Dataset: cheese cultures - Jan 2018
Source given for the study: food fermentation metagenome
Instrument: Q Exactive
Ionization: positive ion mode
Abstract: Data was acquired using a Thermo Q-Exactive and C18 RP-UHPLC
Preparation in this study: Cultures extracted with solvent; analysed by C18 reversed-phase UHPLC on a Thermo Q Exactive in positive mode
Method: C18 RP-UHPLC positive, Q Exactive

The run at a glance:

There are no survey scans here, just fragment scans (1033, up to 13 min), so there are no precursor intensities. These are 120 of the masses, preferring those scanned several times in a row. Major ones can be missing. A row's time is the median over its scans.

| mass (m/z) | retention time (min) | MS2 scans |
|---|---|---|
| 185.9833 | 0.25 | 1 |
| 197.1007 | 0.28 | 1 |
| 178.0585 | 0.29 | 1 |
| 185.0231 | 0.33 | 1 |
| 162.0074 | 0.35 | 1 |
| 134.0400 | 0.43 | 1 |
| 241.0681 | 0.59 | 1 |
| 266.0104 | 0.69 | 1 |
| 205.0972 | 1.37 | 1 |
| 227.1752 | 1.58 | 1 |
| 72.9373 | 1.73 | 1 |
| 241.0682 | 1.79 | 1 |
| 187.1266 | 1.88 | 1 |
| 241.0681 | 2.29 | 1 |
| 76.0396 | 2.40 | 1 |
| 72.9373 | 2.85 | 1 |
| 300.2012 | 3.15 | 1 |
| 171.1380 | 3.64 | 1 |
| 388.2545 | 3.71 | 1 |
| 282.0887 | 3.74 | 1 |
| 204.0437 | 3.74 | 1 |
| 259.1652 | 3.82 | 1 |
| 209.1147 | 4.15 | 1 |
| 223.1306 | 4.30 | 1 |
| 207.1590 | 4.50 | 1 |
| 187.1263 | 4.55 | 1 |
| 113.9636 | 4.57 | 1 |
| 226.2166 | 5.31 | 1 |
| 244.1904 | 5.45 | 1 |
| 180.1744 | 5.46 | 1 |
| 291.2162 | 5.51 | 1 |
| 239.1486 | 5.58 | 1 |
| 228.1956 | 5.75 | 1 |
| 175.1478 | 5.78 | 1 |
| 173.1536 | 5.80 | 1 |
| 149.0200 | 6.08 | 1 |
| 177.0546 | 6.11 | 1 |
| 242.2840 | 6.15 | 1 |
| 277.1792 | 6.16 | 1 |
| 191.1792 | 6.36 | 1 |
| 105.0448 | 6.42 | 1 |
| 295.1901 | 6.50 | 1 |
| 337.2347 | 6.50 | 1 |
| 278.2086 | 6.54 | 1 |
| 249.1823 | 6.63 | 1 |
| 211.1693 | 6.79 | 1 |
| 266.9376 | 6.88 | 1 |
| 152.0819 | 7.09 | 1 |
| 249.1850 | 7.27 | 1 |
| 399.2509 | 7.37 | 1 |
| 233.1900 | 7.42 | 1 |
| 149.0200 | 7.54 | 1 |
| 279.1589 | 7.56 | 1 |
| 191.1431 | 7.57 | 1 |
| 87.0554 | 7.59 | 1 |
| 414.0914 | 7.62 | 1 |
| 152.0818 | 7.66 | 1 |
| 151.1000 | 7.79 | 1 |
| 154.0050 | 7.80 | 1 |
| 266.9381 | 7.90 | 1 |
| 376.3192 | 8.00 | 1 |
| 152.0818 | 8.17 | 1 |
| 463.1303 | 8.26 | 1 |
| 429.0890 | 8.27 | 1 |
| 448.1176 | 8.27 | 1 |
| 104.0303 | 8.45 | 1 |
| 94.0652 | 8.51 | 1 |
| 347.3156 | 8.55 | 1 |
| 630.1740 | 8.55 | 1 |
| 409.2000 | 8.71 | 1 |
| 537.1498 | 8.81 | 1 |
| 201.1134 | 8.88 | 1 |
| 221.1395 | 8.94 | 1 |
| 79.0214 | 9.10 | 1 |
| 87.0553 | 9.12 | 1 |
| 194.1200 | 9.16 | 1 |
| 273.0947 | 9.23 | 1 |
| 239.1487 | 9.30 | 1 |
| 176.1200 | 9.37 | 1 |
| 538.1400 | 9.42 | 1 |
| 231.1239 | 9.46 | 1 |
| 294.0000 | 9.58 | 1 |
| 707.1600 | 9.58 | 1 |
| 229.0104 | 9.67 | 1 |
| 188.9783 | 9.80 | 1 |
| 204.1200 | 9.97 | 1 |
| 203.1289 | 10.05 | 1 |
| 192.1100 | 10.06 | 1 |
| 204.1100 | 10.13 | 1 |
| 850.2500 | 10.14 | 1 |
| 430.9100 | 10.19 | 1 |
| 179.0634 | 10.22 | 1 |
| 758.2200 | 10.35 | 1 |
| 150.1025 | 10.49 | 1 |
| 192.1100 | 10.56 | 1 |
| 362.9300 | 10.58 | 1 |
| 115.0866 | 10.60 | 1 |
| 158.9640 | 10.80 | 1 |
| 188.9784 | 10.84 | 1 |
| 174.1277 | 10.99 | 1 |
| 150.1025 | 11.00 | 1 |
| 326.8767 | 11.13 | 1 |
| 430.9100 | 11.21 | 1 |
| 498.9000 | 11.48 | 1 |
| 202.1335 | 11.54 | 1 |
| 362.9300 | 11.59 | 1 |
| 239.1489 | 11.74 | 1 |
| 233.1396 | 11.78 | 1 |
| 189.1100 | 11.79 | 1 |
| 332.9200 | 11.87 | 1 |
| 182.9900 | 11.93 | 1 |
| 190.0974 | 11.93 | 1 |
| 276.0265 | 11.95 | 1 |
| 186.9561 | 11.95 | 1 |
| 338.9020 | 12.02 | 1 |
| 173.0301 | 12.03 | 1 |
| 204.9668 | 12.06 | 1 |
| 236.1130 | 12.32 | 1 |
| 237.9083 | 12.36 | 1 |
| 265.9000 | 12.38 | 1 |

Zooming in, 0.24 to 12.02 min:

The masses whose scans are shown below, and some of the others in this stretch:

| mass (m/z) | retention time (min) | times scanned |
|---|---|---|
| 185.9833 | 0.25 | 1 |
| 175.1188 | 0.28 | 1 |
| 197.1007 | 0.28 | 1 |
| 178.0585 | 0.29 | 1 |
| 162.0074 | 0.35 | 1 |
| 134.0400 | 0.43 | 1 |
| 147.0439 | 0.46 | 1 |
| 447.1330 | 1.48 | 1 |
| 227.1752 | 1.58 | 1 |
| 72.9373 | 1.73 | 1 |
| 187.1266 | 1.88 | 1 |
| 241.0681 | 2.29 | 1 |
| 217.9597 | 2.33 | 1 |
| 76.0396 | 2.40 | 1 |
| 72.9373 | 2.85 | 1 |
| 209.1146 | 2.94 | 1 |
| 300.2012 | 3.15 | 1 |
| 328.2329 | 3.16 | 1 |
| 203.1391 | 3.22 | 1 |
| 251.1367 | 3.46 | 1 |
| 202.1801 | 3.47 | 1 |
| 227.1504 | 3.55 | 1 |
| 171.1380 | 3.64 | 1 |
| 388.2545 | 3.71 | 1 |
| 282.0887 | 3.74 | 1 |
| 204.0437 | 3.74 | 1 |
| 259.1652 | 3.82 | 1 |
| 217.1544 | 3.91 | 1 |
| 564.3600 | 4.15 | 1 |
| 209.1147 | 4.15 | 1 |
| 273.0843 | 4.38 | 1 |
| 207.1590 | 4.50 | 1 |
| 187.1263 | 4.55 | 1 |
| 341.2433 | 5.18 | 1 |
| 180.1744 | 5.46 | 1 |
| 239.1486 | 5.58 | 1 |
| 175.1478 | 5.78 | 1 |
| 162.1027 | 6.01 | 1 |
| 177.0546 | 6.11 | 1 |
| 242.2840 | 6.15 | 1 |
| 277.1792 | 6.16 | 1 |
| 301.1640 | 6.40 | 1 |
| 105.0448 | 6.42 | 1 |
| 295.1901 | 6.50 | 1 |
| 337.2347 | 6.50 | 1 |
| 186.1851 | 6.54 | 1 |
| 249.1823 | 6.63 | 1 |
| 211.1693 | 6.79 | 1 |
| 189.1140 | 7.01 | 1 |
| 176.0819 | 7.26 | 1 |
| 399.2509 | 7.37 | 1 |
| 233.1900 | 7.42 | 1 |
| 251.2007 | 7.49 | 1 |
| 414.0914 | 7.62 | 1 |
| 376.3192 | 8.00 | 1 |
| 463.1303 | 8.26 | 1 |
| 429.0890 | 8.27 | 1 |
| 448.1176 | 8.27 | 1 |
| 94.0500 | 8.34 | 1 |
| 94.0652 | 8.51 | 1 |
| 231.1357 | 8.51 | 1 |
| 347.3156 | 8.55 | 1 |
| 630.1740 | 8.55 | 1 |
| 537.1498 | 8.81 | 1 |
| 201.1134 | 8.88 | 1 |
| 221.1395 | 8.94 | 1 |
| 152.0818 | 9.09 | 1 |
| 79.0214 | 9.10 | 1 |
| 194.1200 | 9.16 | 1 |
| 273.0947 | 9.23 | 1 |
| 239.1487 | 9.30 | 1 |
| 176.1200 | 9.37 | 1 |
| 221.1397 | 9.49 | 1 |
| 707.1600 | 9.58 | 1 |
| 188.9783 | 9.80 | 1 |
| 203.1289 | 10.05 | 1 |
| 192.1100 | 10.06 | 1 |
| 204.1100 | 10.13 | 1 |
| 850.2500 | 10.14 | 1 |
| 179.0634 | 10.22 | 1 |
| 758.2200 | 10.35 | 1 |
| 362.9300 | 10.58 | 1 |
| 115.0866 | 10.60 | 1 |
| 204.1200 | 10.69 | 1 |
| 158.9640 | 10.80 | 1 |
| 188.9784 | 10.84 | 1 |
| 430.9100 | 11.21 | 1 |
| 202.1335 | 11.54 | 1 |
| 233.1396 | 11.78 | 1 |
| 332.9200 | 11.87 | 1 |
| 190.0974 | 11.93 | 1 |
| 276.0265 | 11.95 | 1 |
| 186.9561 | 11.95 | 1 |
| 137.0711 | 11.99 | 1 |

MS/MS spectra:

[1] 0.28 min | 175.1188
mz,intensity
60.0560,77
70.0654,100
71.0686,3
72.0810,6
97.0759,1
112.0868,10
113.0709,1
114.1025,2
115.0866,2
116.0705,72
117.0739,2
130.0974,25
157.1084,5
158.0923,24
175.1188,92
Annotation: Putatively Arginine (C6H14N4O2, [M+H]+): N=C(N)NCCCC(N)C(=O)O. (Organic acids and derivatives / Carboxylic acids and derivatives).
Fragment ions: 175.1188 C6H15N4O2+ (precursor) | 158.0923 C6H12N3O2+ | 157.1084 C6H13N4O+ | 130.0974 C5H12N3O+ | 116.0705 C5H10NO2+ (piece *CCCC(N)C(=O)O) | 115.0866 C5H11N2O+ | 114.1025 C5H12N3+ | 113.0709 C5H9N2O+ | 112.0868 C5H10N3+ | 72.0810 C4H10N+ | 70.0654 C4H8N+

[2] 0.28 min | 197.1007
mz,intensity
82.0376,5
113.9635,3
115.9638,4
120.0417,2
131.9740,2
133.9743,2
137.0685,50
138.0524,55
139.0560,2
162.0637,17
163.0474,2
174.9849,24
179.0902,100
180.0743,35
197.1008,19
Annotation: Elutes with scan 1, and the two masses fit one molecule, C6H14N4O2, as [M+H]+ there and [M+Na]+ here. [M+Na]+ of Arginine (C6H14N4O2); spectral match. N=C(N)NCCCC(N)C(=O)O. Class: Organic acids and derivatives / Carboxylic acids and derivatives.
Fragment ions: 197.1008 C6H14N4NaO2+ (precursor) | 180.0743 C6H11N3NaO2+ | 179.0902 C6H12N4NaO+ | 138.0524 C5H9NNaO2+ | 137.0685 C5H10N2NaO+ | 120.0417 C5H7NNaO+

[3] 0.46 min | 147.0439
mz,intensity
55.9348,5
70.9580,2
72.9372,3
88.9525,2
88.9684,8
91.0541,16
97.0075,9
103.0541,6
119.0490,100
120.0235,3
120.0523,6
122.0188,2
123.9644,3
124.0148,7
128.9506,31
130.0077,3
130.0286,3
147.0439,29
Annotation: The ion is C9H7O2+. May be an in-source fragment.
Fragment ions: 147.0439 C9H7O2+ (precursor) | 119.0490 C8H7O+ | 103.0541 C8H7+ | 91.0541 C7H7+

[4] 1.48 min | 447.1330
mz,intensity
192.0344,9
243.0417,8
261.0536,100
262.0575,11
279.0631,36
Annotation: Tentative formulas, best first: C20H23N4O6S+, score 0.26. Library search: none.

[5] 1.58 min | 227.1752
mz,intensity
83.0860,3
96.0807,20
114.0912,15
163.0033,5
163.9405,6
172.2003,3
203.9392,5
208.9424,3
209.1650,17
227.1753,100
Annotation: The ion is C12H23N2O2+.
Fragment ions: 227.1753 C12H23N2O2+ (precursor) | 209.1650 C12H21N2O+ | 114.0912 C6H12NO+ | 96.0807 C6H10N+ | 83.0860 C6H11+

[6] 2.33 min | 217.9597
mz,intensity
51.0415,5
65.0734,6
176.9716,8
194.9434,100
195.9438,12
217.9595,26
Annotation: Reads as inorganic or metal-containing ion.

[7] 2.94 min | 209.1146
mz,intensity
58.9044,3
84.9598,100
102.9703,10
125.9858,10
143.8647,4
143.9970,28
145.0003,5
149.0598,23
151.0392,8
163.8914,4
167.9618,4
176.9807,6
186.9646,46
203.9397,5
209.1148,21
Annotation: Ion formula probably C10H18NaO3+. The call may need more than this one scan. Some main peaks are unassigned, so the spectrum may be mixed.

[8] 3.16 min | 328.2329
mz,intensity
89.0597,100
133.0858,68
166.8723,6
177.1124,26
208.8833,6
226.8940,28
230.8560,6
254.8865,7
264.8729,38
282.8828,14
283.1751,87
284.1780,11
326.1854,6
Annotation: Ion formula probably C14H34NO7+. Likely class: Organooxygen compounds.
Ranked candidates for C14H30O7 [M+NH4]+: CCOCCOCCOCCOCCOCCOCCO 0.28 | CCC(O)COCCOCCOCCOCCOCCO 0.07 | something else 0.65
Fragment ions: 283.1751 C12H27O7+ | 177.1124 C8H17O4+ | 133.0858 C6H13O3+ | 89.0597 C4H9O2+

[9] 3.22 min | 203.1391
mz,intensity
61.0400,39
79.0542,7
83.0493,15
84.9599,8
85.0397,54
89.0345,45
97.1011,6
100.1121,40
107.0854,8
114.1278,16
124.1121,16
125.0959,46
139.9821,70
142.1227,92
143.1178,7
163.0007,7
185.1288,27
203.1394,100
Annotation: The ion is C9H19N2O3+.
Fragment ions: 203.1394 C9H19N2O3+ (precursor) | 185.1288 C9H17N2O2+ | 143.1178 C7H15N2O+ | 142.1227 C8H16NO+ | 125.0959 C8H13O+ | 124.1121 C8H14N+ | 114.1278 C7H16N+ | 107.0854 C8H11+ | 100.1121 C6H14N+ | 97.1011 C7H13+ | 89.0345 C2H5N2O2+ | 85.0397 C3H5N2O+ | 83.0493 C5H7O+ | 79.0542 C6H7+

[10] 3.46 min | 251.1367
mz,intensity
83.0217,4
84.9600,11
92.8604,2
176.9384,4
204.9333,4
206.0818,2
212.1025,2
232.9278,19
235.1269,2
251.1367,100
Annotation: Reads as inorganic or metal-containing ion.

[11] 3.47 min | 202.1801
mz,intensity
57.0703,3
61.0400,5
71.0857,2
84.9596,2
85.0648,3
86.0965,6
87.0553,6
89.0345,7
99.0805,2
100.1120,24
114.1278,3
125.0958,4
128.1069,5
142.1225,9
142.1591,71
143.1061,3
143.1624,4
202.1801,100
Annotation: Likely formula C11H23NO2 ([M+H]+, ion C11H24NO2+).
Fragment ions: 202.1801 C11H24NO2+ (precursor) | 143.1061 C8H15O2+ | 142.1591 C9H20N+ | 142.1225 C8H16NO+ | 128.1069 C7H14NO+ | 125.0958 C8H13O+ | 114.1278 C7H16N+ | 100.1120 C6H14N+ | 86.0965 C5H12N+ | 85.0648 C5H9O+ | 57.0703 C4H9+

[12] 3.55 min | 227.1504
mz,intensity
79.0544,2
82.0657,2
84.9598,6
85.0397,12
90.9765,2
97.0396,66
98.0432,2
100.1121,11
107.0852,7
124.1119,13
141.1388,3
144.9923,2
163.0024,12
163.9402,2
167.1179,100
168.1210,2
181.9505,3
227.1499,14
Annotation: Likely formula C10H18N4O2 ([M+H]+, ion C10H19N4O2+).
Ranked candidates for C10H18N4O2 [M+H]+: CCCCCC1NC(=O)NC2NC(=O)NC12 (in silico) 0.16 | CCCCCC12NC(=O)NC1(C)NC(=O)N2 0.05 | something else 0.79
Fragment ions: 227.1499 C10H19N4O2+ (precursor) | 167.1179 C9H15N2O+ | 124.1119 C8H14N+ | 107.0852 C8H11+ | 100.1121 C6H14N+ | 97.0396 C4H5N2O+ | 85.0397 C3H5N2O+

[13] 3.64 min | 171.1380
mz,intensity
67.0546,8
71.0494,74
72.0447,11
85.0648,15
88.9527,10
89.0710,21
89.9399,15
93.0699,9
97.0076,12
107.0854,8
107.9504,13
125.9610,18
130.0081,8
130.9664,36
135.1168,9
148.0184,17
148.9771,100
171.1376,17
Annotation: The ion is C10H19O2+. Some main peaks are unassigned, so the spectrum may be mixed.

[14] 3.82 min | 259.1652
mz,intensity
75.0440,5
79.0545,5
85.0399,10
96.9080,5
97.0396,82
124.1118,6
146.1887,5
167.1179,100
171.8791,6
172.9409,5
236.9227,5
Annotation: Likely formula C12H22N2O4 ([M+H]+, ion C12H23N2O4+).
Fragment ions: 167.1179 C9H15N2O+ | 124.1118 C8H14N+ | 97.0396 C4H5N2O+ | 85.0399 C3H5N2O+ | 79.0545 C6H7+ | 75.0440 C3H7O2+

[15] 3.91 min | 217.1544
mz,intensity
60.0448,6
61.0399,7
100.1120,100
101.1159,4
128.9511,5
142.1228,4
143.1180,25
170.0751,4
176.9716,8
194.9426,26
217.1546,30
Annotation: Ion formula probably C10H21N2O3+.
Fragment ions: 217.1546 C10H21N2O3+ (precursor) | 143.1180 C7H15N2O+ | 142.1228 C8H16NO+ | 100.1120 C6H14N+ | 60.0448 C2H6NO+

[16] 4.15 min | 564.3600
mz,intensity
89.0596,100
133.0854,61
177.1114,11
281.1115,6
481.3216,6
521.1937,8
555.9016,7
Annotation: dodecaethylene glycol, OCCOCCOCCOCCOCCOCCOCCOCCOCCOCCOCCOCCO; C24H50O13, [M+NH4]+. No standard was run.
Ranked candidates for C24H50O13 [M+NH4]+: dodecaethylene glycol, OCCOCCOCCOCCOCCOCCOCCOCCOCCOCCOCCOCCO 0.94 | something else 0.06
Fragment ions: 177.1114 C8H17O4+ (piece *CCOCCOCCOCCO) | 133.0854 C6H13O3+ (piece *CCOCCOCCO) | 89.0596 C4H9O2+ (piece *CCOCCO)

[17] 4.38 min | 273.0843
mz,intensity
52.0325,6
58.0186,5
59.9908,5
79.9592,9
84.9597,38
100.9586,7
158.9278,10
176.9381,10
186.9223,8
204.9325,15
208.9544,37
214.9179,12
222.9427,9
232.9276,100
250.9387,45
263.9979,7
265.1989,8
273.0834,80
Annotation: Reads as inorganic or metal-containing ion.

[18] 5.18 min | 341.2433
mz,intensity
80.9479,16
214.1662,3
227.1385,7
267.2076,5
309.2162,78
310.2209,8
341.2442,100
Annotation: Ion formula probably C18H33N2O4+.
Fragment ions: 341.2442 C18H33N2O4+ (precursor) | 309.2162 C17H29N2O3+ | 267.2076 C15H27N2O2+ | 227.1385 C11H19N2O3+

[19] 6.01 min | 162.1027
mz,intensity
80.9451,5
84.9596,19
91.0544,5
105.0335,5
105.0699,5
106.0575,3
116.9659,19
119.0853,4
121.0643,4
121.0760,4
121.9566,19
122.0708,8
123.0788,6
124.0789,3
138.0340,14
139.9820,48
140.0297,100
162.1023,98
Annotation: Ion formula probably C9H12N3+. The call may need more than this one scan. Some main peaks are unassigned, so the spectrum may be mixed.

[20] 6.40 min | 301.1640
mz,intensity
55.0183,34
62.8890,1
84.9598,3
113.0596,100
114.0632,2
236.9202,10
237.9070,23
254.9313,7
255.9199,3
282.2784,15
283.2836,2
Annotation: Ion formula probably C15H25O6+. This ion alone may not settle the call.
Fragment ions: 113.0596 C6H9O2+ | 55.0183 C3H3O+

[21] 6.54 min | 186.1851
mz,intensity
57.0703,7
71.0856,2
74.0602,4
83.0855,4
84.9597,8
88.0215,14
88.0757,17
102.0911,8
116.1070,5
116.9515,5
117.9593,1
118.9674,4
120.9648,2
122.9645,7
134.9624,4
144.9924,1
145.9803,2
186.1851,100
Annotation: Likely formula C11H23NO ([M+H]+, ion C11H24NO+).
Ranked candidates for C11H23NO [M+H]+: undecanamide, CCCCCCCCCCC(N)=O 0.44 | something else 0.56
Fragment ions: 186.1851 C11H24NO+ (precursor) | 116.1070 C6H14NO+ | 102.0911 C5H12NO+ | 88.0757 C4H10NO+ | 83.0855 C6H11+ | 74.0602 C3H8NO+ | 71.0856 C5H11+ | 57.0703 C4H9+

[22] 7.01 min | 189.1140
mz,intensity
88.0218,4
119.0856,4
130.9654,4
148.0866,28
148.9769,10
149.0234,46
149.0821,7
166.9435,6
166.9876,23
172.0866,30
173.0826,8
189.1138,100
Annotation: The ion is C10H13N4+. A better scan would help confirm this.

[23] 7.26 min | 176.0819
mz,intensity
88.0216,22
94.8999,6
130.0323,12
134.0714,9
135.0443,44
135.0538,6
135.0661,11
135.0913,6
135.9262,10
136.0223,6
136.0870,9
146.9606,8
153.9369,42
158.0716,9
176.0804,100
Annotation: Ion formula probably C9H10N3O+.

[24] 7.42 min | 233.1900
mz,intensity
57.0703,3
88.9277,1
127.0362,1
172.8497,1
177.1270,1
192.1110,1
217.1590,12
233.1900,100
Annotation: The ion is C16H25O+.
Fragment ions: 233.1900 C16H25O+ (precursor) | 217.1590 C15H21O+ | 177.1270 C12H17O+ | 57.0703 C4H9+

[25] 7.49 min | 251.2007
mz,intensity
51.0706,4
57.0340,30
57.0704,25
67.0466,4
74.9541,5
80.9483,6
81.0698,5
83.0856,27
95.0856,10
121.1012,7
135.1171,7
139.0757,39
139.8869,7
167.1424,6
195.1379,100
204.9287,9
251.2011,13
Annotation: Likely formula C16H26O2 ([M+H]+, ion C16H27O2+).
Ranked candidates for C16H26O2 [M+H]+: 2,6-ditert-butyl-4-methoxy-4-methylcyclohexa-2,5-dien-1-one, COC1(C)C=C(C(C)(C)C)C(=O)C(C(C)(C)C)=C1 0.10 | 1,4-ditert-butyl-2,5-dimethoxybenzene, COc1cc(C(C)(C)C)c(OC)cc1C(C)(C)C 0.06 | something else 0.84
Fragment ions: 251.2011 C16H27O2+ (precursor) | 195.1379 C12H19O2+ | 167.1424 C11H19O+ | 139.0757 C8H11O2+ | 135.1171 C10H15+ | 121.1012 C9H13+ | 95.0856 C7H11+ | 83.0856 C6H11+ | 81.0698 C6H9+ | 57.0704 C4H9+ | 57.0340 C3H5O+

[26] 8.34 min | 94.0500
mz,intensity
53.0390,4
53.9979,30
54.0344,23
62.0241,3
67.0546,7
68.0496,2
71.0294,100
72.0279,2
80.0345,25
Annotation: No formula scored well. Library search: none.

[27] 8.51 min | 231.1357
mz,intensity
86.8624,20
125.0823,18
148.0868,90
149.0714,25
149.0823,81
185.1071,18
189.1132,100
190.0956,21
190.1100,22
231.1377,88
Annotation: Ion formula probably C11H15N6+.
Ranked candidates for C11H14N6 [M+H]+: Cc1cc(Nc2nc(C)cc(C)n2)nc(N)n1 (in silico) 0.12 | Cc1cc(Nc2cc(C3CC3)[nH]n2)nc(N)n1 0.04 | something else 0.84
Fragment ions: 231.1377 C11H15N6+ (precursor) | 190.0956 C8H10N6+• | 189.1132 C10H13N4+ | 149.0823 C7H9N4+ | 148.0868 C8H10N3+ | 125.0823 C5H9N4+

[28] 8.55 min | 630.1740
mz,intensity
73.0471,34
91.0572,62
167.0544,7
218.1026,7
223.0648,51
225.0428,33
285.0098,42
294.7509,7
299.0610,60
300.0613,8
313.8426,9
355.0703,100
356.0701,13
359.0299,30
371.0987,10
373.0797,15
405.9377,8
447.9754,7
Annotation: Reads as siloxane background ion.

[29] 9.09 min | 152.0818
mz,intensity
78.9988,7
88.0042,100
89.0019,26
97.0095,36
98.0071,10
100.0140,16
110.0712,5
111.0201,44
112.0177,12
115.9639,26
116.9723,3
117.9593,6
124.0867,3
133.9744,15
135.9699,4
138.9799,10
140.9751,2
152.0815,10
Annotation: Ion formula probably C7H10N3O+. The call may need more than this one scan. Some main peaks are unassigned, so the spectrum may be mixed.

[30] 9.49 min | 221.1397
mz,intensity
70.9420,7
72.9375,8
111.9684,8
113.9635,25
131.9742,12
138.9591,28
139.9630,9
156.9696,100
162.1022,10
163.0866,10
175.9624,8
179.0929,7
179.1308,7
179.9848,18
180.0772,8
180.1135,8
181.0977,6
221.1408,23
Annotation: Reads as inorganic or metal-containing ion. A better scan would help confirm this.

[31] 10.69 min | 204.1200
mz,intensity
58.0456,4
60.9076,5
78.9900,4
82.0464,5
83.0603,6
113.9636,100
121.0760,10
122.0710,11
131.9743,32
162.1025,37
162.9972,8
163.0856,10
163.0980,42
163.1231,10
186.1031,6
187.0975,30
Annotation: No formula scored well. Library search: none.

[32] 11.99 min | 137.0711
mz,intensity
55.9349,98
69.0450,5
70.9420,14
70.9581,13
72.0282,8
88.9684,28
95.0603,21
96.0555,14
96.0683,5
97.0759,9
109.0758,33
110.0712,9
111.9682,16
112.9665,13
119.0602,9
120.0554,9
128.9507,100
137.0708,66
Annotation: Ion formula probably C7H9N2O+.

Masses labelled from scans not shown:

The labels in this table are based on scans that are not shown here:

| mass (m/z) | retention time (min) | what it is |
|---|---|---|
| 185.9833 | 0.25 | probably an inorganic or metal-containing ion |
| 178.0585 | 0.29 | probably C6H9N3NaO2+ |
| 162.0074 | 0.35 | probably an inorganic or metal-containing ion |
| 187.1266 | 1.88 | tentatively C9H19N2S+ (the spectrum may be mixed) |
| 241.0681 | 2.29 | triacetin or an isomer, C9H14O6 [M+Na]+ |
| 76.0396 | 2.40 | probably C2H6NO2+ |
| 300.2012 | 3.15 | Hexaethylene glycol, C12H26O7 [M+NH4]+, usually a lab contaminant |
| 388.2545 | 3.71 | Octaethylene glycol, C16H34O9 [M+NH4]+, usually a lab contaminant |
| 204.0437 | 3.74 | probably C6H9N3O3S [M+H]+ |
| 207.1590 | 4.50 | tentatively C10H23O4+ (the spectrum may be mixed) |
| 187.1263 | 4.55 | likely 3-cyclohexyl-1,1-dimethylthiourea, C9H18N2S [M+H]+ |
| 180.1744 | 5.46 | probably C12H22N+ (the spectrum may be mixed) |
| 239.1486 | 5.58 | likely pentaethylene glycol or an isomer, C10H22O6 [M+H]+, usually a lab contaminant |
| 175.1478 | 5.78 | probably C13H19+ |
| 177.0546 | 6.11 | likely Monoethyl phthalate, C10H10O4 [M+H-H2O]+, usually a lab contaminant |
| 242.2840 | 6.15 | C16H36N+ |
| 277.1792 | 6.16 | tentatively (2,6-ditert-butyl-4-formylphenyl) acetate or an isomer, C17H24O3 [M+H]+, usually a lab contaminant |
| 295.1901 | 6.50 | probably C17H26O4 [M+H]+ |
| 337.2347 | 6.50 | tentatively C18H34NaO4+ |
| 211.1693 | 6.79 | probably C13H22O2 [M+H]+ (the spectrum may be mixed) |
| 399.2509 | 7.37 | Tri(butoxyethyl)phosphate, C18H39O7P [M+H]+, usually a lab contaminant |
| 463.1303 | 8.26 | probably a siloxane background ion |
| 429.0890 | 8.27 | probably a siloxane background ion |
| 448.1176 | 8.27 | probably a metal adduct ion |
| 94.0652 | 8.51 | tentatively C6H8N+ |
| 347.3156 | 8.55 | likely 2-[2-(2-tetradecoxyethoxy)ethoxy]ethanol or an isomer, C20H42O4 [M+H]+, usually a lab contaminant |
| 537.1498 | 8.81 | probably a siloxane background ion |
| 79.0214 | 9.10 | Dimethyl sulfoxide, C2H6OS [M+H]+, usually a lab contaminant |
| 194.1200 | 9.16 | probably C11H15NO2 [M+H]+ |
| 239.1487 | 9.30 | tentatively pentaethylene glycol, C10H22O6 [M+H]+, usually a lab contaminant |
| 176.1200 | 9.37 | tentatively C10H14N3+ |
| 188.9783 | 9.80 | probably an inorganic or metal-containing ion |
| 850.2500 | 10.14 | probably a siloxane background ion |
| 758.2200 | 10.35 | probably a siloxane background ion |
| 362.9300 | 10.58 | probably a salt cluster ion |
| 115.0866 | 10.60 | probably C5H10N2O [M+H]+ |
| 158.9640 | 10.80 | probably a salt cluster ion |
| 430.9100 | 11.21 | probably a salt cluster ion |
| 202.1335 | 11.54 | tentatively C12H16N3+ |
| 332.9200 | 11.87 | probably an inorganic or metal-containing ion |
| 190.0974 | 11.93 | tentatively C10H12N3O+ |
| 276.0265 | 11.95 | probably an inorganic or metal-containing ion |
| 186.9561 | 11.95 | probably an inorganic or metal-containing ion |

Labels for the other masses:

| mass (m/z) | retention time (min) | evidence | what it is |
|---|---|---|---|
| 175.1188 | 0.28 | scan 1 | putatively Arginine, C6H14N4O2 [M+H]+ |
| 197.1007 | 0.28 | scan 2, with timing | probably [M+Na]+ of the molecule that gives 175.1188 (putatively Arginine) |
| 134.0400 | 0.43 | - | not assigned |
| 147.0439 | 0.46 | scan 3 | C9H7O2+ |
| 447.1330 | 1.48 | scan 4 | not assigned |
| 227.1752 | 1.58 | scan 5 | C12H23N2O2+ |
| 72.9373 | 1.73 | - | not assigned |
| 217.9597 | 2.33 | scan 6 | probably an inorganic or metal-containing ion |
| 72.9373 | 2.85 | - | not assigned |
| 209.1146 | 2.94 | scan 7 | tentatively C10H18NaO3+ (the spectrum may be mixed) |
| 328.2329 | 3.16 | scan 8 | tentatively C14H34NO7+ |
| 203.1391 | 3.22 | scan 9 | C9H19N2O3+ |
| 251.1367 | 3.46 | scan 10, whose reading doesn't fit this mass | not assigned |
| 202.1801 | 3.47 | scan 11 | probably C11H23NO2 [M+H]+ |
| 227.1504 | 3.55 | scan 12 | probably C10H18N4O2 [M+H]+ |
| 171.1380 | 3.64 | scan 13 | probably C10H19O2+ (the spectrum may be mixed) |
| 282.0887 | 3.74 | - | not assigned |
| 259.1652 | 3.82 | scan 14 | probably C12H22N2O4 [M+H]+ |
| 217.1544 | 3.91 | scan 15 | tentatively C10H21N2O3+ |
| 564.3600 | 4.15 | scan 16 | dodecaethylene glycol, C24H50O13 [M+NH4]+, usually a lab contaminant |
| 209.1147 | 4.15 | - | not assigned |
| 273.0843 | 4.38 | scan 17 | probably an inorganic or metal-containing ion |
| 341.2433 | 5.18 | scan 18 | tentatively C18H33N2O4+ |
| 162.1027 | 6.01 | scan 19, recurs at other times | tentatively C9H12N3+ (the spectrum may be mixed) (perhaps background, or a peak's tail) |
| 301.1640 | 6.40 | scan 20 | tentatively C15H25O6+ |
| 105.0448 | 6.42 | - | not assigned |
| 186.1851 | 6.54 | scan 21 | probably C11H23NO [M+H]+ |
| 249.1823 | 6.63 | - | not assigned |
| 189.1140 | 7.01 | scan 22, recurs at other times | probably C10H13N4+ (perhaps background, or a peak's tail) |
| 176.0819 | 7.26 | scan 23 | tentatively C9H10N3O+ |
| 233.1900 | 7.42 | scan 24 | C16H25O+ |
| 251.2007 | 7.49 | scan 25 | probably C16H26O2 [M+H]+ |
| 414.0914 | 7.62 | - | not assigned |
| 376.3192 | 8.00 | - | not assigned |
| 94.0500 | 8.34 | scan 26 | not assigned |
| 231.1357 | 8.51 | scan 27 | tentatively C11H15N6+ |
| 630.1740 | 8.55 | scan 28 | probably a siloxane background ion |
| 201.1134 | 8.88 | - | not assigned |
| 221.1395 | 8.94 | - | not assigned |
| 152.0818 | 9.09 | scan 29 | tentatively C7H10N3O+ (the spectrum may be mixed) |
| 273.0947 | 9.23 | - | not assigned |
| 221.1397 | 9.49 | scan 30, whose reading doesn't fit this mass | not assigned |
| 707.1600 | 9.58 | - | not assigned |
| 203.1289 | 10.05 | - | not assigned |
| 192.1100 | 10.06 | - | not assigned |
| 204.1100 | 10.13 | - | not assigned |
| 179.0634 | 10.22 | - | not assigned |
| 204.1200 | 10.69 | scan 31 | not assigned |
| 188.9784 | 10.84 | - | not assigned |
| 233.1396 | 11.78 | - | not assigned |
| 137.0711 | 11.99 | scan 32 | tentatively C7H9N2O+ |

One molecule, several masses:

- At 0.28 min, 2 masses probably come from one molecule, putatively Arginine (C6H14N4O2): 175.1188 [M+H]+ and 197.1007 [M+Na]+.